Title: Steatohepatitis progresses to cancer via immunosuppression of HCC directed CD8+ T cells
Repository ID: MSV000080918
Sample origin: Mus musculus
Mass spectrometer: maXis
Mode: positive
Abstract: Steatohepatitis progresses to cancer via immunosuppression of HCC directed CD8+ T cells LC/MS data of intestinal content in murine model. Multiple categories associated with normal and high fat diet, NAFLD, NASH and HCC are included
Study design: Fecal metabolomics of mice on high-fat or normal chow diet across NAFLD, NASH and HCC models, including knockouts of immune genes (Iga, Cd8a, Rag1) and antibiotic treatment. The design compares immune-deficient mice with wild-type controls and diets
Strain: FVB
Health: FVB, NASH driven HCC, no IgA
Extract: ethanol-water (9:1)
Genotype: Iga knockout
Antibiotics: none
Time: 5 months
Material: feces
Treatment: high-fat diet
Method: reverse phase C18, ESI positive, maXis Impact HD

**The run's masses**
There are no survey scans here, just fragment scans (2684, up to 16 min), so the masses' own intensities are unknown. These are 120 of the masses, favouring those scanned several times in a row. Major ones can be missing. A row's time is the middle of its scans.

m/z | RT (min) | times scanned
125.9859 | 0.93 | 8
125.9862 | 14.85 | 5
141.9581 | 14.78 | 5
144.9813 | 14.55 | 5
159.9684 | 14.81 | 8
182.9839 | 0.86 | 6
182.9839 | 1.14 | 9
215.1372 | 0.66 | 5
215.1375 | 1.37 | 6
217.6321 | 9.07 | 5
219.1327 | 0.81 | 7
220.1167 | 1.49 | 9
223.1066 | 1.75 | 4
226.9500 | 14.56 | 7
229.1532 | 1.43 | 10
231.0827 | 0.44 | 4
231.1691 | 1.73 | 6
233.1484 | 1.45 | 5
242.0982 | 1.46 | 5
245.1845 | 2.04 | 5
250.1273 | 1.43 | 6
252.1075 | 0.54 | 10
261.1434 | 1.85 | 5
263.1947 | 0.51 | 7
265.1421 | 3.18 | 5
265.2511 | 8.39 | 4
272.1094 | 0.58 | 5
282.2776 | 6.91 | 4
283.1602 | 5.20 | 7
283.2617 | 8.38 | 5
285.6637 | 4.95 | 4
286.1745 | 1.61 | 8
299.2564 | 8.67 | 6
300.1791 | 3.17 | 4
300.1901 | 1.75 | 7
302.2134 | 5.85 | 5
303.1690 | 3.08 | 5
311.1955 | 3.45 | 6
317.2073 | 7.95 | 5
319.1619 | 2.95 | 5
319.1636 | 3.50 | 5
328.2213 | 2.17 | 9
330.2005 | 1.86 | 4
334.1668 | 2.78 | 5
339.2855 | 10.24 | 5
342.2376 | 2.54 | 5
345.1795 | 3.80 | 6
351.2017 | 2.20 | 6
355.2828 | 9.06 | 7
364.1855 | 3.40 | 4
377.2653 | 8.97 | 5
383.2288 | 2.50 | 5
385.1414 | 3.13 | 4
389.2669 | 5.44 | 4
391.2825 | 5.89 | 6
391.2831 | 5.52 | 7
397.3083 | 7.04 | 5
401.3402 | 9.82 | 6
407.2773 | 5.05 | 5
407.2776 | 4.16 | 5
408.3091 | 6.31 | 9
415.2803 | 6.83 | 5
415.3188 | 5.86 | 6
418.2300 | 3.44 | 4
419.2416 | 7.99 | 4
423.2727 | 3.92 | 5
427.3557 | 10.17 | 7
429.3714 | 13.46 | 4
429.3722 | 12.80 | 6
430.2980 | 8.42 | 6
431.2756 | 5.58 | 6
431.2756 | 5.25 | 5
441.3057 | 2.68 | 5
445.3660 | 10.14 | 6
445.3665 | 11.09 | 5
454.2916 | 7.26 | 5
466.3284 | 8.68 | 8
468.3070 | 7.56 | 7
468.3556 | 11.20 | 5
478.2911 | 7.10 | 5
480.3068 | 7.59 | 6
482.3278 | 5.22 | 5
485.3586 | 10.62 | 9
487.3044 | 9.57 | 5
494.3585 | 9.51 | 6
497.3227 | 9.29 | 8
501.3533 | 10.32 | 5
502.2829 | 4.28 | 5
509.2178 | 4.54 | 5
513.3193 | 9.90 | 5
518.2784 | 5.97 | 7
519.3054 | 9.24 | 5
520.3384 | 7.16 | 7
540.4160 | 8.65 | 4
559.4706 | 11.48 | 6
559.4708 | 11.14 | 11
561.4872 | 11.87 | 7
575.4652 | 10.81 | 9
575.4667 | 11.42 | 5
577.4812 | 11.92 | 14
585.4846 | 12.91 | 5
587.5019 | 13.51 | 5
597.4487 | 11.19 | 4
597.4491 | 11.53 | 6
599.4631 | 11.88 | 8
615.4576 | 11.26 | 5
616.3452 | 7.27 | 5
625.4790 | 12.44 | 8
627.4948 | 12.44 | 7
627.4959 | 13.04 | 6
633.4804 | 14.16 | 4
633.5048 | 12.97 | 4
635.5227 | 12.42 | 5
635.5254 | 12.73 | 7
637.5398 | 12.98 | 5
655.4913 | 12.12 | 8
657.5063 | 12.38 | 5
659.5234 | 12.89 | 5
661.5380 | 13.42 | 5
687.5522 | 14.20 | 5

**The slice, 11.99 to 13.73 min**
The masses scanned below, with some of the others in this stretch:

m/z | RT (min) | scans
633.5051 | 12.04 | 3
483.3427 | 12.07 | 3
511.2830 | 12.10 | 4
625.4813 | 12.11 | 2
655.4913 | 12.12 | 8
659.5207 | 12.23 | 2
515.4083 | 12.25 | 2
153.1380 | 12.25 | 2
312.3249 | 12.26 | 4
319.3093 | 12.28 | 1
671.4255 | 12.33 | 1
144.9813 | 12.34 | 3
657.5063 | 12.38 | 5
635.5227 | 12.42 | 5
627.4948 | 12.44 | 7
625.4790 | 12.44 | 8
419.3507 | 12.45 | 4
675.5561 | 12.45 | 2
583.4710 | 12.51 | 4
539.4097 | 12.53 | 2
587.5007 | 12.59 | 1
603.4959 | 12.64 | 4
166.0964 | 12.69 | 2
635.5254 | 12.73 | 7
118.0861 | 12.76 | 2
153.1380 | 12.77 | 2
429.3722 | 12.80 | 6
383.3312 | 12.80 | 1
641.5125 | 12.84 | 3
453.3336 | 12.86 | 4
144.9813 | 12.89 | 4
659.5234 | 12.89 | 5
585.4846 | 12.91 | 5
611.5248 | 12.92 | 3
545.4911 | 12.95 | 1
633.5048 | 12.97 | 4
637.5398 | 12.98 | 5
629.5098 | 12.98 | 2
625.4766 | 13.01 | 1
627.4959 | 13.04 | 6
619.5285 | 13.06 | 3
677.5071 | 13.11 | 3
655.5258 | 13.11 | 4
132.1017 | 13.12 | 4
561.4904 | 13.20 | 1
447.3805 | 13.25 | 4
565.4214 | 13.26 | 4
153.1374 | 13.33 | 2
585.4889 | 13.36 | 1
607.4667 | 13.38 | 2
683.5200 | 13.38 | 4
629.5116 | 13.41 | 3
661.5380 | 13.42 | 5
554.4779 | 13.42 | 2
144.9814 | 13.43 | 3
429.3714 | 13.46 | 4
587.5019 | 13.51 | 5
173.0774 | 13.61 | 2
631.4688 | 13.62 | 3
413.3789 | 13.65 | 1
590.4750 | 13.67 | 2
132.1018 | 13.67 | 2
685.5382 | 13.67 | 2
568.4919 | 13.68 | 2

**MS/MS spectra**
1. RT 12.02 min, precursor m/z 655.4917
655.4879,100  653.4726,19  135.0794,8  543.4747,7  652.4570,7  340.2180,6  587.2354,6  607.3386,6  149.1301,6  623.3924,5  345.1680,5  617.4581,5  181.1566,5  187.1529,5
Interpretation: Best ion formula, uncertain: C39H68NaO6+. This ion alone may not settle the call.

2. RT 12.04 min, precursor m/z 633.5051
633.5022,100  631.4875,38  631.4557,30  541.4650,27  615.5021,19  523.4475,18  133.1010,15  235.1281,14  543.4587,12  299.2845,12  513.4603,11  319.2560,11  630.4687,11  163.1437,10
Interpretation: Ion formula C39H69O6+; adduct and structure open.

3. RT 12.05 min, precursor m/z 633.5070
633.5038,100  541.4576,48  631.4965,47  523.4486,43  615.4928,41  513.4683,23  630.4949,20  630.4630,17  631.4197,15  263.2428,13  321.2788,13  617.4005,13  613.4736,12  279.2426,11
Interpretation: Best ion formula, uncertain: C39H69O6+.

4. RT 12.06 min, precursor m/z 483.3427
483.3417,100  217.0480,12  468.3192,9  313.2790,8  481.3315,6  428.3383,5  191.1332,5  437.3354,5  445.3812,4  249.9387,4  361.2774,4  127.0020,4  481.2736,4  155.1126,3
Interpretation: Best ion formula, uncertain: C31H47O4+. A better scan would help confirm this.

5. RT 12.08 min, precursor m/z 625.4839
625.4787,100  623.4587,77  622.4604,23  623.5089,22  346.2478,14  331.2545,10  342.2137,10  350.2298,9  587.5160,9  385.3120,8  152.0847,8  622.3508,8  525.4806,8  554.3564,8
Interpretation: Best ion formula, uncertain: C40H65O5+. A better scan would help confirm this.

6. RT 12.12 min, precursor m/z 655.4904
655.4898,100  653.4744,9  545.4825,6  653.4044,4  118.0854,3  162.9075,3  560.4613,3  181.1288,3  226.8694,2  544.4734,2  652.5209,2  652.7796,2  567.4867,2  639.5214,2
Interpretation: Best ion formula, uncertain: C39H68NaO6+. This ion alone may not settle the call.

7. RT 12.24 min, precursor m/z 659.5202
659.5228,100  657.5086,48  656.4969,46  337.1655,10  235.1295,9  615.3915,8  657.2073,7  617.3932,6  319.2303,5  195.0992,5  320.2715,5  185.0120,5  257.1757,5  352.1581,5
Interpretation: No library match. No formula scored well.

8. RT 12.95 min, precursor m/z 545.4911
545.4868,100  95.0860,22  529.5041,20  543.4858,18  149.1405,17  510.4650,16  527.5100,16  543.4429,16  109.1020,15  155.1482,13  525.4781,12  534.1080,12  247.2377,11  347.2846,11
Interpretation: Best ion formula, uncertain: C36H65O3+.

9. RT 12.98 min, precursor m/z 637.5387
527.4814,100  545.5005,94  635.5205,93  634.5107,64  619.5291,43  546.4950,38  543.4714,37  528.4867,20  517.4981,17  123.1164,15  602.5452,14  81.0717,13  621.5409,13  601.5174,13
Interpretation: Best ion formula, uncertain: C39H73O6+.

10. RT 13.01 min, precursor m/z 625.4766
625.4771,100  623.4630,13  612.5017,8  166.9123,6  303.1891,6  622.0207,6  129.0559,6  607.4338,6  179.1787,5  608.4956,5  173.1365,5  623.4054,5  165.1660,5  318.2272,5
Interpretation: Best ion formula, uncertain: C38H66NaO5+. This ion alone may not settle the call.

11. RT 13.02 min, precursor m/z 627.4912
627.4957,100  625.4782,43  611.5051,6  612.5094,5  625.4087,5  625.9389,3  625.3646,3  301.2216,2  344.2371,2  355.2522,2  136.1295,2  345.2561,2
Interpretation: Best ion formula, uncertain: C40H67O5+. A better scan would help confirm this.

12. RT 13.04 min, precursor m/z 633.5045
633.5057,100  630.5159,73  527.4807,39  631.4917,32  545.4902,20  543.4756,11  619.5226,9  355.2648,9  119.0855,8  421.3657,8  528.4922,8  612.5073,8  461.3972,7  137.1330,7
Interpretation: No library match. No formula scored well. Small ions: 119.0855 C9H11+.

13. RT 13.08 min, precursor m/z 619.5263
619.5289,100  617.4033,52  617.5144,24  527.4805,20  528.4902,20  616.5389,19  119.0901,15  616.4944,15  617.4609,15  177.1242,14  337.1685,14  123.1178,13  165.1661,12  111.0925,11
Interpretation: Best ion formula, uncertain: C39H71O5+. A better scan would help confirm this.

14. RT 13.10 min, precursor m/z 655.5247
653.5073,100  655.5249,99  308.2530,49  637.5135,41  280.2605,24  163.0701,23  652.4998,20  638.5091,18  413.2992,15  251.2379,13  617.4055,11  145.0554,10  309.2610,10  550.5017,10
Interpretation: Ion formula C37H71N2O7+; adduct and structure open. A better scan would help confirm this.

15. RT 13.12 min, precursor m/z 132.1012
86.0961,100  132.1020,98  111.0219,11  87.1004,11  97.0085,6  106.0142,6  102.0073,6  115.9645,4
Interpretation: C6H14NO2+; most likely C6H13NO2 as [M+H]+. No structure assigned. (p = 0.93). Class: Carboxylic acids and derivatives. A better scan would help confirm this.
Assigned peaks: 86.0961 C5H12N+ loss of CH2O2; 132.1020 C6H14NO2+ precursor
Structure candidates for C6H13NO2 [M+H]+, most likely first: Leucine, CC(C)CC(N)C(=O)O (0.47); Isoleucine, CCC(C)C(N)C(=O)O (0.06); not listed (0.47)

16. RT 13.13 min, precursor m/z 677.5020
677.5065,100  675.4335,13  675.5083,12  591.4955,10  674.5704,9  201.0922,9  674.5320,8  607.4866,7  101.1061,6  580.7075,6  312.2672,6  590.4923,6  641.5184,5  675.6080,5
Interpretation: Ion formula C37H70N2NaO7+; adduct and structure open. This ion alone may not settle the call.

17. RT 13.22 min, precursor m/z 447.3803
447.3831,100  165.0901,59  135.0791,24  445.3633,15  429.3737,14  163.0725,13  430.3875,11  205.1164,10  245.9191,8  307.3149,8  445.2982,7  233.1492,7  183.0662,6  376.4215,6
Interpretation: C29H51O3+; most likely C29H50O3 as [M+H]+. No structure assigned.

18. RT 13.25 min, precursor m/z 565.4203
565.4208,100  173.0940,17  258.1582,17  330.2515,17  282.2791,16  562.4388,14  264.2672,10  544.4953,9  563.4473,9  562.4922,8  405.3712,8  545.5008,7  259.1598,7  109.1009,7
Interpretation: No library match. No formula scored well. Small ions: 109.1009 C8H13+.

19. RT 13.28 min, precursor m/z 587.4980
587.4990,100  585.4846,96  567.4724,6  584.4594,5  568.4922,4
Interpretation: Best ion formula, uncertain: C38H67O4+. A better scan would help confirm this.

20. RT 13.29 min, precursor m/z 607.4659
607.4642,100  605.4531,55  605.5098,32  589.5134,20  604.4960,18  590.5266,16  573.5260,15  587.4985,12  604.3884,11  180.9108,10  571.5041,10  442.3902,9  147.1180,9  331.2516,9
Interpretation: Best ion formula, uncertain: C38H64NaO4+. This ion alone may not settle the call.

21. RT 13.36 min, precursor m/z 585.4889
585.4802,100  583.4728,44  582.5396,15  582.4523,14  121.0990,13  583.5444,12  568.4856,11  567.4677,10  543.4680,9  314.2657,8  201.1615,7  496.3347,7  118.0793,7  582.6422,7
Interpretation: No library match. No formula scored well.

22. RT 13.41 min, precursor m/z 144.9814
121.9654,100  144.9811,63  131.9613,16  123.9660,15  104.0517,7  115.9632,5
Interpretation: Reads as inorganic or metal-containing ion. (p = 0.80)

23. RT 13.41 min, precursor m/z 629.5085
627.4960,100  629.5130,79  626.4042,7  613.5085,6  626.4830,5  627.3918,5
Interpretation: Best ion formula, uncertain: C40H69O5+. A better scan would help confirm this.

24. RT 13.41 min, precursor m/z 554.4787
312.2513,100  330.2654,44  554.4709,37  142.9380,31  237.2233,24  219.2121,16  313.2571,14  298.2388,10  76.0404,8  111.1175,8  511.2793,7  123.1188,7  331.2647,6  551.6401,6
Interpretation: Best ion formula, uncertain: C33H64NO5+. A better scan would help confirm this.

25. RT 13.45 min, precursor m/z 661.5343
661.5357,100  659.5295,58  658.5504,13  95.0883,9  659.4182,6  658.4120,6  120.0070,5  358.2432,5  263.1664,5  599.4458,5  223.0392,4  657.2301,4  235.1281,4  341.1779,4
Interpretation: Best ion formula, uncertain: C41H73O6+. A better scan would help confirm this.

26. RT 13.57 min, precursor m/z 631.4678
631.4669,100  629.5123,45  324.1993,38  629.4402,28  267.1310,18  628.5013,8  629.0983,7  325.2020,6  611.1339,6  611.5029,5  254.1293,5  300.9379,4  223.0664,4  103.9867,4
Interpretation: Best ion formula, uncertain: C40H64NaO4+. This ion alone may not settle the call.

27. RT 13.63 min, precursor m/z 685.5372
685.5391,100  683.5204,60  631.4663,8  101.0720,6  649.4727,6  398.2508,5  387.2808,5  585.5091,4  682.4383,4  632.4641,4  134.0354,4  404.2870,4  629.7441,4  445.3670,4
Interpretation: Best ion formula, uncertain: C43H73O6+.

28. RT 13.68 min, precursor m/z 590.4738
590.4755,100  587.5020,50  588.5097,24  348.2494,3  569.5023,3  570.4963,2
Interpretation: Best ion formula, uncertain: C34H65NNaO5+.

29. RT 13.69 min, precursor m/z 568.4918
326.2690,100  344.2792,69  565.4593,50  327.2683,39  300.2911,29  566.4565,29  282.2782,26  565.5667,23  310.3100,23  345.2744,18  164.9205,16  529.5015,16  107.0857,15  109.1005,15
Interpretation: Best ion formula, uncertain: C34H66NO5+.

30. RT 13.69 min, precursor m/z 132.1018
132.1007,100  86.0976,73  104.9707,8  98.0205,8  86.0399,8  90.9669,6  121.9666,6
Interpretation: Best ion formula, uncertain: C6H14NO2+.

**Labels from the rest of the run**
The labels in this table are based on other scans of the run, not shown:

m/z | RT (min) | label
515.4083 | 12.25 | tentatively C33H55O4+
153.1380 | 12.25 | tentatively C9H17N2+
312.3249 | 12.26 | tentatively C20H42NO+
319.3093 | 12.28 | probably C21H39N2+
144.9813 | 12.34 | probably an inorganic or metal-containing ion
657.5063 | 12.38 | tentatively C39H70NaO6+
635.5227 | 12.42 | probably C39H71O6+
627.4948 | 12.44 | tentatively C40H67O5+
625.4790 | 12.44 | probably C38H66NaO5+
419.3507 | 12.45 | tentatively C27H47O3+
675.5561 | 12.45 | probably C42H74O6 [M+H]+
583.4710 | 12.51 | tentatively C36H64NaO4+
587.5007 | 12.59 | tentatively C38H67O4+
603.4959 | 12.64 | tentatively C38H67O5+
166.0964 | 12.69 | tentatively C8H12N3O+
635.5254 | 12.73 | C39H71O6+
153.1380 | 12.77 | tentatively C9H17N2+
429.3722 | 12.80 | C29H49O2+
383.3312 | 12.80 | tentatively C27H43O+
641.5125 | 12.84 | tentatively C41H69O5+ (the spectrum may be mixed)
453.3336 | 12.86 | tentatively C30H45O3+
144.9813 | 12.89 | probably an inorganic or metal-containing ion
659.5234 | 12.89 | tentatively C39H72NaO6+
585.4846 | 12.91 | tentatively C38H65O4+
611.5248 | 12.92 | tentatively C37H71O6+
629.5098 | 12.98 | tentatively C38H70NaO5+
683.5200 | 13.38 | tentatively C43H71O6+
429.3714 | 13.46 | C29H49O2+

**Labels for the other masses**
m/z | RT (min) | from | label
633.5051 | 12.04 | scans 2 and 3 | probably C39H69O6+
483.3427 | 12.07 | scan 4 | tentatively C31H47O4+
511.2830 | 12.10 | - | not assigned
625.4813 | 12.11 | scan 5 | tentatively C40H65O5+
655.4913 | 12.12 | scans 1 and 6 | tentatively C39H68NaO6+
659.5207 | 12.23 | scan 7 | not assigned
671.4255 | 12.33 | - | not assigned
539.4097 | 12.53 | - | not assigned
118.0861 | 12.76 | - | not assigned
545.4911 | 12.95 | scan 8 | tentatively C36H65O3+
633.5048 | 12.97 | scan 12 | not assigned
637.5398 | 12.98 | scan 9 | tentatively C39H73O6+
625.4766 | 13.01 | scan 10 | tentatively C38H66NaO5+
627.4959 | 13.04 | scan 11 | tentatively C40H67O5+
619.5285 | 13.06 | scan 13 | tentatively C39H71O5+
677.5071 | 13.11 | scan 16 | probably C37H70N2NaO7+
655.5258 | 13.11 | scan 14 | probably C37H71N2O7+
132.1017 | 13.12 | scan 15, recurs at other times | probably C6H13NO2 [M+H]+ (perhaps background, or a peak's tail)
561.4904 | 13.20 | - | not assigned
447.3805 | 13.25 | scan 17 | probably C29H50O3 [M+H]+
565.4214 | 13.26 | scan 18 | not assigned
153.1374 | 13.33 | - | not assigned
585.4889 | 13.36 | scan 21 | not assigned
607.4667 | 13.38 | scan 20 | tentatively C38H64NaO4+
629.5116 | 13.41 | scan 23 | tentatively C40H69O5+
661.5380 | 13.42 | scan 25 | tentatively C41H73O6+
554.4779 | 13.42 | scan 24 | tentatively C33H64NO5+
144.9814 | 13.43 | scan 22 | probably an inorganic or metal-containing ion
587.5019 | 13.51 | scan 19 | tentatively C38H67O4+
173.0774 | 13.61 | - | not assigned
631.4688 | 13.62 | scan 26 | tentatively C40H64NaO4+
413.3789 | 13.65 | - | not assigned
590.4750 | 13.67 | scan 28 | tentatively C34H65NNaO5+
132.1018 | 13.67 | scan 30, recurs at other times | tentatively C6H14NO2+ (perhaps background, or a peak's tail)
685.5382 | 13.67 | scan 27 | tentatively C43H73O6+
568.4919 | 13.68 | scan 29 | tentatively C34H66NO5+